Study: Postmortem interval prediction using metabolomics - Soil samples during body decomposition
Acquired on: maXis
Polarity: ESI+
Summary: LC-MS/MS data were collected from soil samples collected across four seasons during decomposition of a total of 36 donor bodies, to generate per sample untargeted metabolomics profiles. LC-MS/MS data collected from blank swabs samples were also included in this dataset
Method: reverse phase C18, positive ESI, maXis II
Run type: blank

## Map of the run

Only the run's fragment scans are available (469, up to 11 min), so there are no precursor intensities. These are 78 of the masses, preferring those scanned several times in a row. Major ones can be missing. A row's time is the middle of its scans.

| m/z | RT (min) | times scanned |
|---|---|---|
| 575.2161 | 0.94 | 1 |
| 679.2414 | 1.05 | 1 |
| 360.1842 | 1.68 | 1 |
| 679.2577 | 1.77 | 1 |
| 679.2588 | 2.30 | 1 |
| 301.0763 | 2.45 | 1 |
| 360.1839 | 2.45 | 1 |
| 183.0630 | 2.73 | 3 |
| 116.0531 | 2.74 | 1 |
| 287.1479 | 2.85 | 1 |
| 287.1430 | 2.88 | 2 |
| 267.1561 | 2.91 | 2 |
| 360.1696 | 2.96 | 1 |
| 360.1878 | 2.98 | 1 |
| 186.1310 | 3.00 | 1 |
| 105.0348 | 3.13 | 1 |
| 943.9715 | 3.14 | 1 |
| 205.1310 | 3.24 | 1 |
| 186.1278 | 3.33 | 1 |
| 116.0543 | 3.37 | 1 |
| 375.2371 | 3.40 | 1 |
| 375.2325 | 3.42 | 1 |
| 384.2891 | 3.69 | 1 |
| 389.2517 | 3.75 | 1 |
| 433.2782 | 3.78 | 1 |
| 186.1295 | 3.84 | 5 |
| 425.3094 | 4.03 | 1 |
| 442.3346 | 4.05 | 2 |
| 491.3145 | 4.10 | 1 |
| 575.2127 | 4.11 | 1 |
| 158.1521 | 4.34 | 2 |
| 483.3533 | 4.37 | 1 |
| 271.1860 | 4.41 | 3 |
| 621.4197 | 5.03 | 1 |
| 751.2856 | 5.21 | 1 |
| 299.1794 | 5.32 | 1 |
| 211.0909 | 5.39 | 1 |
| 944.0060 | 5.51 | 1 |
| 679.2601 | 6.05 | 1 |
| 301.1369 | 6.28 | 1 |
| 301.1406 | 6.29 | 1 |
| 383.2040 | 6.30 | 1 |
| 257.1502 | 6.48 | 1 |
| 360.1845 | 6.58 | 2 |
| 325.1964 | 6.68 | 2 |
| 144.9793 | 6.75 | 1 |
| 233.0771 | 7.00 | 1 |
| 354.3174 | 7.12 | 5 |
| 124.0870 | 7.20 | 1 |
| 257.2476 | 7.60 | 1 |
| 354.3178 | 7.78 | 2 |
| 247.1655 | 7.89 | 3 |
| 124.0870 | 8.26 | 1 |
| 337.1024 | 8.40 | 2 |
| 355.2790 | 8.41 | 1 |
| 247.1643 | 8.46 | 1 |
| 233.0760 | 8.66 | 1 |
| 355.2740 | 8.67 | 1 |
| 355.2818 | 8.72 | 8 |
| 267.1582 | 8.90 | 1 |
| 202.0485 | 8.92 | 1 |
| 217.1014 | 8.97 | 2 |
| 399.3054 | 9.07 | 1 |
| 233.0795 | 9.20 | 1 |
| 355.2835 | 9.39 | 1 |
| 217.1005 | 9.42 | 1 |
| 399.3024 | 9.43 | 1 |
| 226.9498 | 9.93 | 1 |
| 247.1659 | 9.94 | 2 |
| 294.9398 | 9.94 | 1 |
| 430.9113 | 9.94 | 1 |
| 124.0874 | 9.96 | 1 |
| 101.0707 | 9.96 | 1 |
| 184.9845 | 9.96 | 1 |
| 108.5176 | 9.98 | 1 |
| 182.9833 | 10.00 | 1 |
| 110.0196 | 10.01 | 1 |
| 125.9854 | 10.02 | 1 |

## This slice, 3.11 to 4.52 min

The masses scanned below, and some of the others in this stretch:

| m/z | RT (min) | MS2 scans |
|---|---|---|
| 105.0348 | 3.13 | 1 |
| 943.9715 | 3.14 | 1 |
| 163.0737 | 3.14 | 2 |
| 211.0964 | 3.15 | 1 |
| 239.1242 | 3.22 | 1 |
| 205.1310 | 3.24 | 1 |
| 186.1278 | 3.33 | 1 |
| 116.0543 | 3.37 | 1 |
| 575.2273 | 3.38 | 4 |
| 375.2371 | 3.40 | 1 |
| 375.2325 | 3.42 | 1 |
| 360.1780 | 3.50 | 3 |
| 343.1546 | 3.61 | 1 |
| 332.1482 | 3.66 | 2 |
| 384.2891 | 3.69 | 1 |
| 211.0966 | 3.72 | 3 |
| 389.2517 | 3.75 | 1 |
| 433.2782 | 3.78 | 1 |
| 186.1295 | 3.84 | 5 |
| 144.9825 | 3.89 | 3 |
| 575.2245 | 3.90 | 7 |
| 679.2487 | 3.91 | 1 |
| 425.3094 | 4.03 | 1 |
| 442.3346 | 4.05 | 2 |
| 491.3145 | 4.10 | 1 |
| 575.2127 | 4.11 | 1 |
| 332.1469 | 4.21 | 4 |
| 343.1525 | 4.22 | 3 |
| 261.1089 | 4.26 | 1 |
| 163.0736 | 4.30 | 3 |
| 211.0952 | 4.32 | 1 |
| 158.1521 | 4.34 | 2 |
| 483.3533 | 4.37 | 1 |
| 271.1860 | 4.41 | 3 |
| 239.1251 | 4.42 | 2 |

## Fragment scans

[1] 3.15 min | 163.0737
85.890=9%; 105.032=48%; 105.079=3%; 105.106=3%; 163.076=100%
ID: Composition C10H11O2+; not identified further. This scan alone may not settle the call.
Annotated peaks:
- m/z 105.032 C7H5O+ (loss of C3H6O)
- m/z 163.076 C10H11O2+ (precursor)
Structure candidates for C10H10O2 [M+H]+, most likely first:
- Benzoylacetone, CC(=O)CC(=O)c1ccccc1 (26%)
- Allyl benzoate, C=CCOC(=O)c1ccccc1 (19%)
- not listed (55%)

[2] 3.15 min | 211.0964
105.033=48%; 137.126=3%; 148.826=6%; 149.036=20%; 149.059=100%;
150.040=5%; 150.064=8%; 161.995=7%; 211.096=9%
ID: [M+H]+ of C11H14O4, probably 2-(2-Hydroxyethoxy)ethyl benzoate, O=C(OCCOCCO)c1ccccc1.
Annotated peaks:
- m/z 105.033 C7H5O+ benzoyl
- m/z 149.059 C9H9O2+ (*CCOC(=O)c1ccccc1)
- m/z 211.096 C11H15O4+ (precursor)
Structure candidates for C11H14O4 [M+H]+, most likely first:
- 2-(2-Hydroxyethoxy)ethyl benzoate, O=C(OCCOCCO)c1ccccc1 (74%)
- not listed (26%)

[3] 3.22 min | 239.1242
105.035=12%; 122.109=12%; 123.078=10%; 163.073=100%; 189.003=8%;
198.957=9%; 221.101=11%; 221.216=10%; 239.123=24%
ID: Best ion formula, uncertain: C11H20NaO4+.
Annotated peaks:
- m/z 105.035 C7H5O+
- m/z 123.078 C6H12NaO+
- m/z 163.073 C8H12NaO2+ (loss of C3H8O2)
- m/z 239.123 C11H20NaO4+ (precursor)

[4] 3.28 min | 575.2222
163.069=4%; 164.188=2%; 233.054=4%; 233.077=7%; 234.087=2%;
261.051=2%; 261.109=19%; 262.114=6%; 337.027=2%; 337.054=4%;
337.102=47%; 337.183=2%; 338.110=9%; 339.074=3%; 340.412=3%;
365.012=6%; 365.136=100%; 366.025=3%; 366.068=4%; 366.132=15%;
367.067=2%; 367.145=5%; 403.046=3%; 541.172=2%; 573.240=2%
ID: Ion C31H36NaO9+, likely [M+Na]+ of C31H36O9; structure open.
Annotated peaks:
- m/z 233.077 C11H14NaO4+
- m/z 337.102 C18H18NaO5+

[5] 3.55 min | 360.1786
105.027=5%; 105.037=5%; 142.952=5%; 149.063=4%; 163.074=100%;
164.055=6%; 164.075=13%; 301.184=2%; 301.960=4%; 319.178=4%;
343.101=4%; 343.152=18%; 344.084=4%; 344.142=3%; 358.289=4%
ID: [M+NH4]+ of C20H22O5; probably Di(propylene glycol) dibenzoate, CC(COCC(C)OC(=O)c1ccccc1)OC(=O)c1ccccc1 or a near isomer. Likely class: Benzene and substituted derivatives. This scan alone may not settle the call.
Annotated peaks:
- m/z 163.074 C10H11O2+
- m/z 164.055 C5H10NO5+
- m/z 343.152 C20H23O5+ (loss of NH3)
Structure candidates for C20H22O5 [M+NH4]+, most likely first:
- Di(propylene glycol) dibenzoate, CC(COCC(C)OC(=O)c1ccccc1)OC(=O)c1ccccc1 (46%)
- 2-(2-benzoyloxypropoxy)propyl benzoate, CC(COC(=O)c1ccccc1)OCC(C)OC(=O)c1ccccc1 (19%)
- 2-(1-benzoyloxypropan-2-yloxy)propyl benzoate, CC(COC(=O)c1ccccc1)OC(C)COC(=O)c1ccccc1 (9%)
- 3-(3-benzoyloxypropoxy)propyl benzoate, O=C(OCCCOCCCOC(=O)c1ccccc1)c1ccccc1 (8%)
- not listed (18%)

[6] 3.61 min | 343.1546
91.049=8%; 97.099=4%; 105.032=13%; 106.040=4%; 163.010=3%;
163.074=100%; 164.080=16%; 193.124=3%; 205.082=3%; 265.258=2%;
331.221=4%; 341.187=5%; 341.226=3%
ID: [M+H]+ of C20H22O5; best candidate, uncertain: Di(propylene glycol) dibenzoate, CC(COCC(C)OC(=O)c1ccccc1)OC(=O)c1ccccc1. This scan alone may not settle the call.
Annotated peaks:
- m/z 105.032 C7H5O+
- m/z 163.074 C10H11O2+
Structure candidates for C20H22O5 [M+H]+, most likely first:
- Di(propylene glycol) dibenzoate, CC(COCC(C)OC(=O)c1ccccc1)OC(=O)c1ccccc1 (54%)
- 2-(2-benzoyloxypropoxy)propyl benzoate, CC(COC(=O)c1ccccc1)OCC(C)OC(=O)c1ccccc1 (6%)
- 3-(3-benzoyloxypropoxy)propyl benzoate, O=C(OCCCOCCCOC(=O)c1ccccc1)c1ccccc1 (6%)
- not listed (34%)

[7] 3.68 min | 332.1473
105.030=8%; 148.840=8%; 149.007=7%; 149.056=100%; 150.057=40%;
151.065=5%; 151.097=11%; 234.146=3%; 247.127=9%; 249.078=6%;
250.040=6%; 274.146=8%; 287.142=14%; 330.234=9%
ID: Best ion formula, uncertain: C18H22NO5+. This scan alone may not settle the call. Much of the strong signal is not assigned to this ion.

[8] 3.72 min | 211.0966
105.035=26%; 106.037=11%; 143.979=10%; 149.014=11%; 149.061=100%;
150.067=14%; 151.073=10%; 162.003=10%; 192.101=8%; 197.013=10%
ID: [M+H]+ of C11H14O4, probably 2-(2-Hydroxyethoxy)ethyl benzoate, O=C(OCCOCCO)c1ccccc1.
Annotated peaks:
- m/z 105.035 C7H5O+ benzoyl
- m/z 149.061 C9H9O2+ (*CCOC(=O)c1ccccc1)
- m/z 151.073 C9H11O2+ (*CCOC(=O)c1ccccc1)
Structure candidates for C11H14O4 [M+H]+, most likely first:
- 2-(2-Hydroxyethoxy)ethyl benzoate, O=C(OCCOCCO)c1ccccc1 (73%)
- not listed (27%)

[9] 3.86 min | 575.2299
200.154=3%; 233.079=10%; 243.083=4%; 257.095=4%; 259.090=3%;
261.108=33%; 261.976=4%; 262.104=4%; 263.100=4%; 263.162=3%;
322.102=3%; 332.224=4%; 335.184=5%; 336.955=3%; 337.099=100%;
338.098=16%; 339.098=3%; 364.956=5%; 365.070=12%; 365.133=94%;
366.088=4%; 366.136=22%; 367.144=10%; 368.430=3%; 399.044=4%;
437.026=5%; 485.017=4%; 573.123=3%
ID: Ion C31H36NaO9+, likely [M+Na]+ of C31H36O9; structure open.
Annotated peaks:
- m/z 261.108 C13H18NaO4+
- m/z 365.133 C20H22NaO5+

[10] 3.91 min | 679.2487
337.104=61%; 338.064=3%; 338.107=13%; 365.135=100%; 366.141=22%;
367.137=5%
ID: Tentative formulas, best first: C40H39O10+, score 0.13.

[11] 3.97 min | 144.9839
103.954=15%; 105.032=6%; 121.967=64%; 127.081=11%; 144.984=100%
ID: Composition C5H2N2NaS+; not identified further. This scan alone may not settle the call.

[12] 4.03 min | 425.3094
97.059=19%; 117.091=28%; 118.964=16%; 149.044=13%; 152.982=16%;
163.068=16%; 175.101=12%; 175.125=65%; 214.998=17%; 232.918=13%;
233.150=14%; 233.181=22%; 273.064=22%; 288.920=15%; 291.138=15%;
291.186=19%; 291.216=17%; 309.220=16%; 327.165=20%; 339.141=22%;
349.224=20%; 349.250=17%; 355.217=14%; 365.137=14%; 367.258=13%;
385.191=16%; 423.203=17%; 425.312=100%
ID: Best ion formula, uncertain: C21H45O8+. This scan alone may not settle the call. Much of the strong signal is not assigned to this ion.

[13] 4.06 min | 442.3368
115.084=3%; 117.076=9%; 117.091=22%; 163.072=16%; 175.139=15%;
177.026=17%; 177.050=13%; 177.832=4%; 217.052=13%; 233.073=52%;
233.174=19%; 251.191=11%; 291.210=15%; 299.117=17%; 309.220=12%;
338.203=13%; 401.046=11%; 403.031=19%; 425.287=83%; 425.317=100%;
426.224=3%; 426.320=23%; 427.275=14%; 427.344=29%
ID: Best ion formula, uncertain: C21H48NO8+. This scan alone may not settle the call. Much of the strong signal is not assigned to this ion.

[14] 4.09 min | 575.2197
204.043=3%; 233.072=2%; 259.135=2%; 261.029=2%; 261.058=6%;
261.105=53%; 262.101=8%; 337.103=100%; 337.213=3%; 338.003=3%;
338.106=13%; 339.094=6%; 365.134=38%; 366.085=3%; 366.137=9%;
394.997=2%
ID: Best ion formula, uncertain: C31H36NaO9+.

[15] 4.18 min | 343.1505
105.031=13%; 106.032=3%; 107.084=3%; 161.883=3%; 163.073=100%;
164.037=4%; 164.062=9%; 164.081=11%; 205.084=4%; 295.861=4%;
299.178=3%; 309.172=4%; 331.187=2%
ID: Composition C20H23O5+; not identified further. This scan alone may not settle the call. Much of the strong signal is not assigned to this ion.

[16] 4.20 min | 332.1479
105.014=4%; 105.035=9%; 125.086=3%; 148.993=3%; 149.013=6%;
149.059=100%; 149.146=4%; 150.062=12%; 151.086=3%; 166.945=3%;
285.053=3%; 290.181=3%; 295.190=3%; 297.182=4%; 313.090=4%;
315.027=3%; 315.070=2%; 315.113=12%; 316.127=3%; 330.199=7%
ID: Ion C18H22NO5+, likely [M+NH4]+ of C18H18O5; structure open.
Annotated peaks:
- m/z 105.035 C7H5O+
- m/z 149.059 C9H9O2+
Structure candidates for C18H18O5 [M+NH4]+, most likely first:
- Diethylene glycol dibenzoate, O=C(OCCOCCOC(=O)c1ccccc1)c1ccccc1 (38%)
- not listed (62%)

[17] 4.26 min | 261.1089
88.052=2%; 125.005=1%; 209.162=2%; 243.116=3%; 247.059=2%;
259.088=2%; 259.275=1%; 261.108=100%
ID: Best ion formula, uncertain: C13H18NaO4+. This ion alone may not settle the call.

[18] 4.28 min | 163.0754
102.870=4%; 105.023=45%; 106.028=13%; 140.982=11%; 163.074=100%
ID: Composition C10H11O2+; not identified further. This scan alone may not settle the call.

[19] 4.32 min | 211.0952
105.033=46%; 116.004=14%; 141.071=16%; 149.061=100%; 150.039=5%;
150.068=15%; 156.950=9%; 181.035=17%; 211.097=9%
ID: [M+H]+ of C11H14O4, probably 2-(2-Hydroxyethoxy)ethyl benzoate, O=C(OCCOCCO)c1ccccc1.
Annotated peaks:
- m/z 105.033 C7H5O+ benzoyl
- m/z 149.061 C9H9O2+ (*CCOC(=O)c1ccccc1)
- m/z 211.097 C11H15O4+ (precursor)
Structure candidates for C11H14O4 [M+H]+, most likely first:
- 2-(2-Hydroxyethoxy)ethyl benzoate, O=C(OCCOCCO)c1ccccc1 (72%)
- not listed (28%)

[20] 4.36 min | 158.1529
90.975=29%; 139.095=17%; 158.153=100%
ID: Best ion formula, uncertain: C9H20NO+. This scan alone may not settle the call.

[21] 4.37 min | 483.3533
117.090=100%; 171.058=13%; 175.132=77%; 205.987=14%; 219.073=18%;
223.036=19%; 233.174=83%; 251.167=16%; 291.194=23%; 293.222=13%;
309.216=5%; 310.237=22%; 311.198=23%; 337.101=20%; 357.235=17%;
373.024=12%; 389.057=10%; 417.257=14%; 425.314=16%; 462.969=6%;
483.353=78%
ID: [M+H]+ of C24H50O9, probably PPG (8), CC(O)COC(C)COC(C)COC(C)COC(C)COC(C)COC(C)COC(C)CO. Likely class: Organooxygen compounds.
Annotated peaks:
- m/z 117.090 C6H13O2+
- m/z 175.132 C9H19O3+
- m/z 233.174 C12H25O4+
- m/z 251.167 C15H23O3+
- m/z 425.314 C21H45O8+ (loss of C3H6O)
- m/z 483.353 C24H51O9+ (precursor)
Structure candidates for C24H50O9 [M+H]+, most likely first:
- PPG (8), CC(O)COC(C)COC(C)COC(C)COC(C)COC(C)COC(C)COC(C)CO (77%)
- not listed (23%)

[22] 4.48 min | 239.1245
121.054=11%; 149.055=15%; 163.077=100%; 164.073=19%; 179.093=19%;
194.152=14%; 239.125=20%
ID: Ion C13H19O4+, likely [M+H]+ of C13H18O4; structure open. This scan alone may not settle the call.
Annotated peaks:
- m/z 163.077 C10H11O2+ (loss of C3H8O2)
- m/z 239.125 C13H19O4+ (precursor)
Structure candidates for C13H18O4 [M+H]+, most likely first:
- 1-(2-hydroxypropoxy)propan-2-yl benzoate, CC(O)COCC(C)OC(=O)c1ccccc1 (29%)
- 3-(3-hydroxypropoxy)propyl benzoate, O=C(OCCCOCCCO)c1ccccc1 (10%)
- 2-(2-hydroxypropoxy)propyl benzoate, CC(O)COC(C)COC(=O)c1ccccc1 (5%)
- 1-(1-hydroxypropan-2-yloxy)propan-2-yl benzoate, CC(CO)OCC(C)OC(=O)c1ccccc1 (5%)
- 2-(1-hydroxypropan-2-yloxy)propyl benzoate, CC(CO)OC(C)COC(=O)c1ccccc1 (3%)
- not listed (48%)

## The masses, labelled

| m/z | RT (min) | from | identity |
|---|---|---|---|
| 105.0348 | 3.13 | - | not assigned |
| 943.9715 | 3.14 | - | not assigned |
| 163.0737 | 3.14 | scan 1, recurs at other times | probably C10H11O2+ (perhaps background, or a peak's tail) |
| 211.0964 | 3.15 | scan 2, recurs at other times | likely 2-(2-Hydroxyethoxy)ethyl benzoate, C11H14O4 [M+H]+, usually a lab contaminant (perhaps background, or a peak's tail) |
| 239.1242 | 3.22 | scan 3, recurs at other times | tentatively C11H20NaO4+ (perhaps background, or a peak's tail) |
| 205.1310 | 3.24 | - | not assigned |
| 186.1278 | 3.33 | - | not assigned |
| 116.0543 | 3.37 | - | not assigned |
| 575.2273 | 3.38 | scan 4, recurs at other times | probably C31H36O9 [M+Na]+ (perhaps background, or a peak's tail) |
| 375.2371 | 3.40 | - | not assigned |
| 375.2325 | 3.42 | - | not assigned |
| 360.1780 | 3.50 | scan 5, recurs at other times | likely Di(propylene glycol) dibenzoate or an isomer, C20H22O5 [M+NH4]+, usually a lab contaminant (perhaps background, or a peak's tail) |
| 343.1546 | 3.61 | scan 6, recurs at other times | tentatively Di(propylene glycol) dibenzoate, C20H22O5 [M+H]+, usually a lab contaminant (perhaps background, or a peak's tail) |
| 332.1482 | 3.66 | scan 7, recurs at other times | tentatively C18H22NO5+ (the spectrum may be mixed) (perhaps background, or a peak's tail) |
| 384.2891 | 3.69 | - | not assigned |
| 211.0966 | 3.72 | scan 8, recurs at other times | likely 2-(2-Hydroxyethoxy)ethyl benzoate, C11H14O4 [M+H]+, usually a lab contaminant (perhaps background, or a peak's tail) |
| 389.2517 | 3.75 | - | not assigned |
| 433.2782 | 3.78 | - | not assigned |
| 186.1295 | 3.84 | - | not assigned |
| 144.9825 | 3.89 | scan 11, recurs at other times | probably C5H2N2NaS+ (perhaps background, or a peak's tail) |
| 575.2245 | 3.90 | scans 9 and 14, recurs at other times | probably C31H36O9 [M+Na]+ (perhaps background, or a peak's tail) |
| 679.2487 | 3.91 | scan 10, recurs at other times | not assigned (perhaps background, or a peak's tail) |
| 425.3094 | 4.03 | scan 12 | tentatively C21H45O8+ (the spectrum may be mixed) |
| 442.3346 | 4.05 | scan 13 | tentatively C21H48NO8+ (the spectrum may be mixed) |
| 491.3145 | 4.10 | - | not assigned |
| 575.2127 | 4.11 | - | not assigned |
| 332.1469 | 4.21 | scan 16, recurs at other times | probably C18H18O5 [M+NH4]+ (perhaps background, or a peak's tail) |
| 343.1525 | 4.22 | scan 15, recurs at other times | probably C20H23O5+ (the spectrum may be mixed) (perhaps background, or a peak's tail) |
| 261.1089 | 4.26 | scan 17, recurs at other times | tentatively C13H18NaO4+ (perhaps background, or a peak's tail) |
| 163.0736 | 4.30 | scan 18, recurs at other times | probably C10H11O2+ (perhaps background, or a peak's tail) |
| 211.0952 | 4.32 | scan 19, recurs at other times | likely 2-(2-Hydroxyethoxy)ethyl benzoate, C11H14O4 [M+H]+, usually a lab contaminant (perhaps background, or a peak's tail) |
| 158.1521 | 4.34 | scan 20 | tentatively C9H20NO+ |
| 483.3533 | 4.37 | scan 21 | likely PPG (8), C24H50O9 [M+H]+, usually a lab contaminant |
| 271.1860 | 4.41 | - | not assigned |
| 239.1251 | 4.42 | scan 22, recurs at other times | probably C13H18O4 [M+H]+ (perhaps background, or a peak's tail) |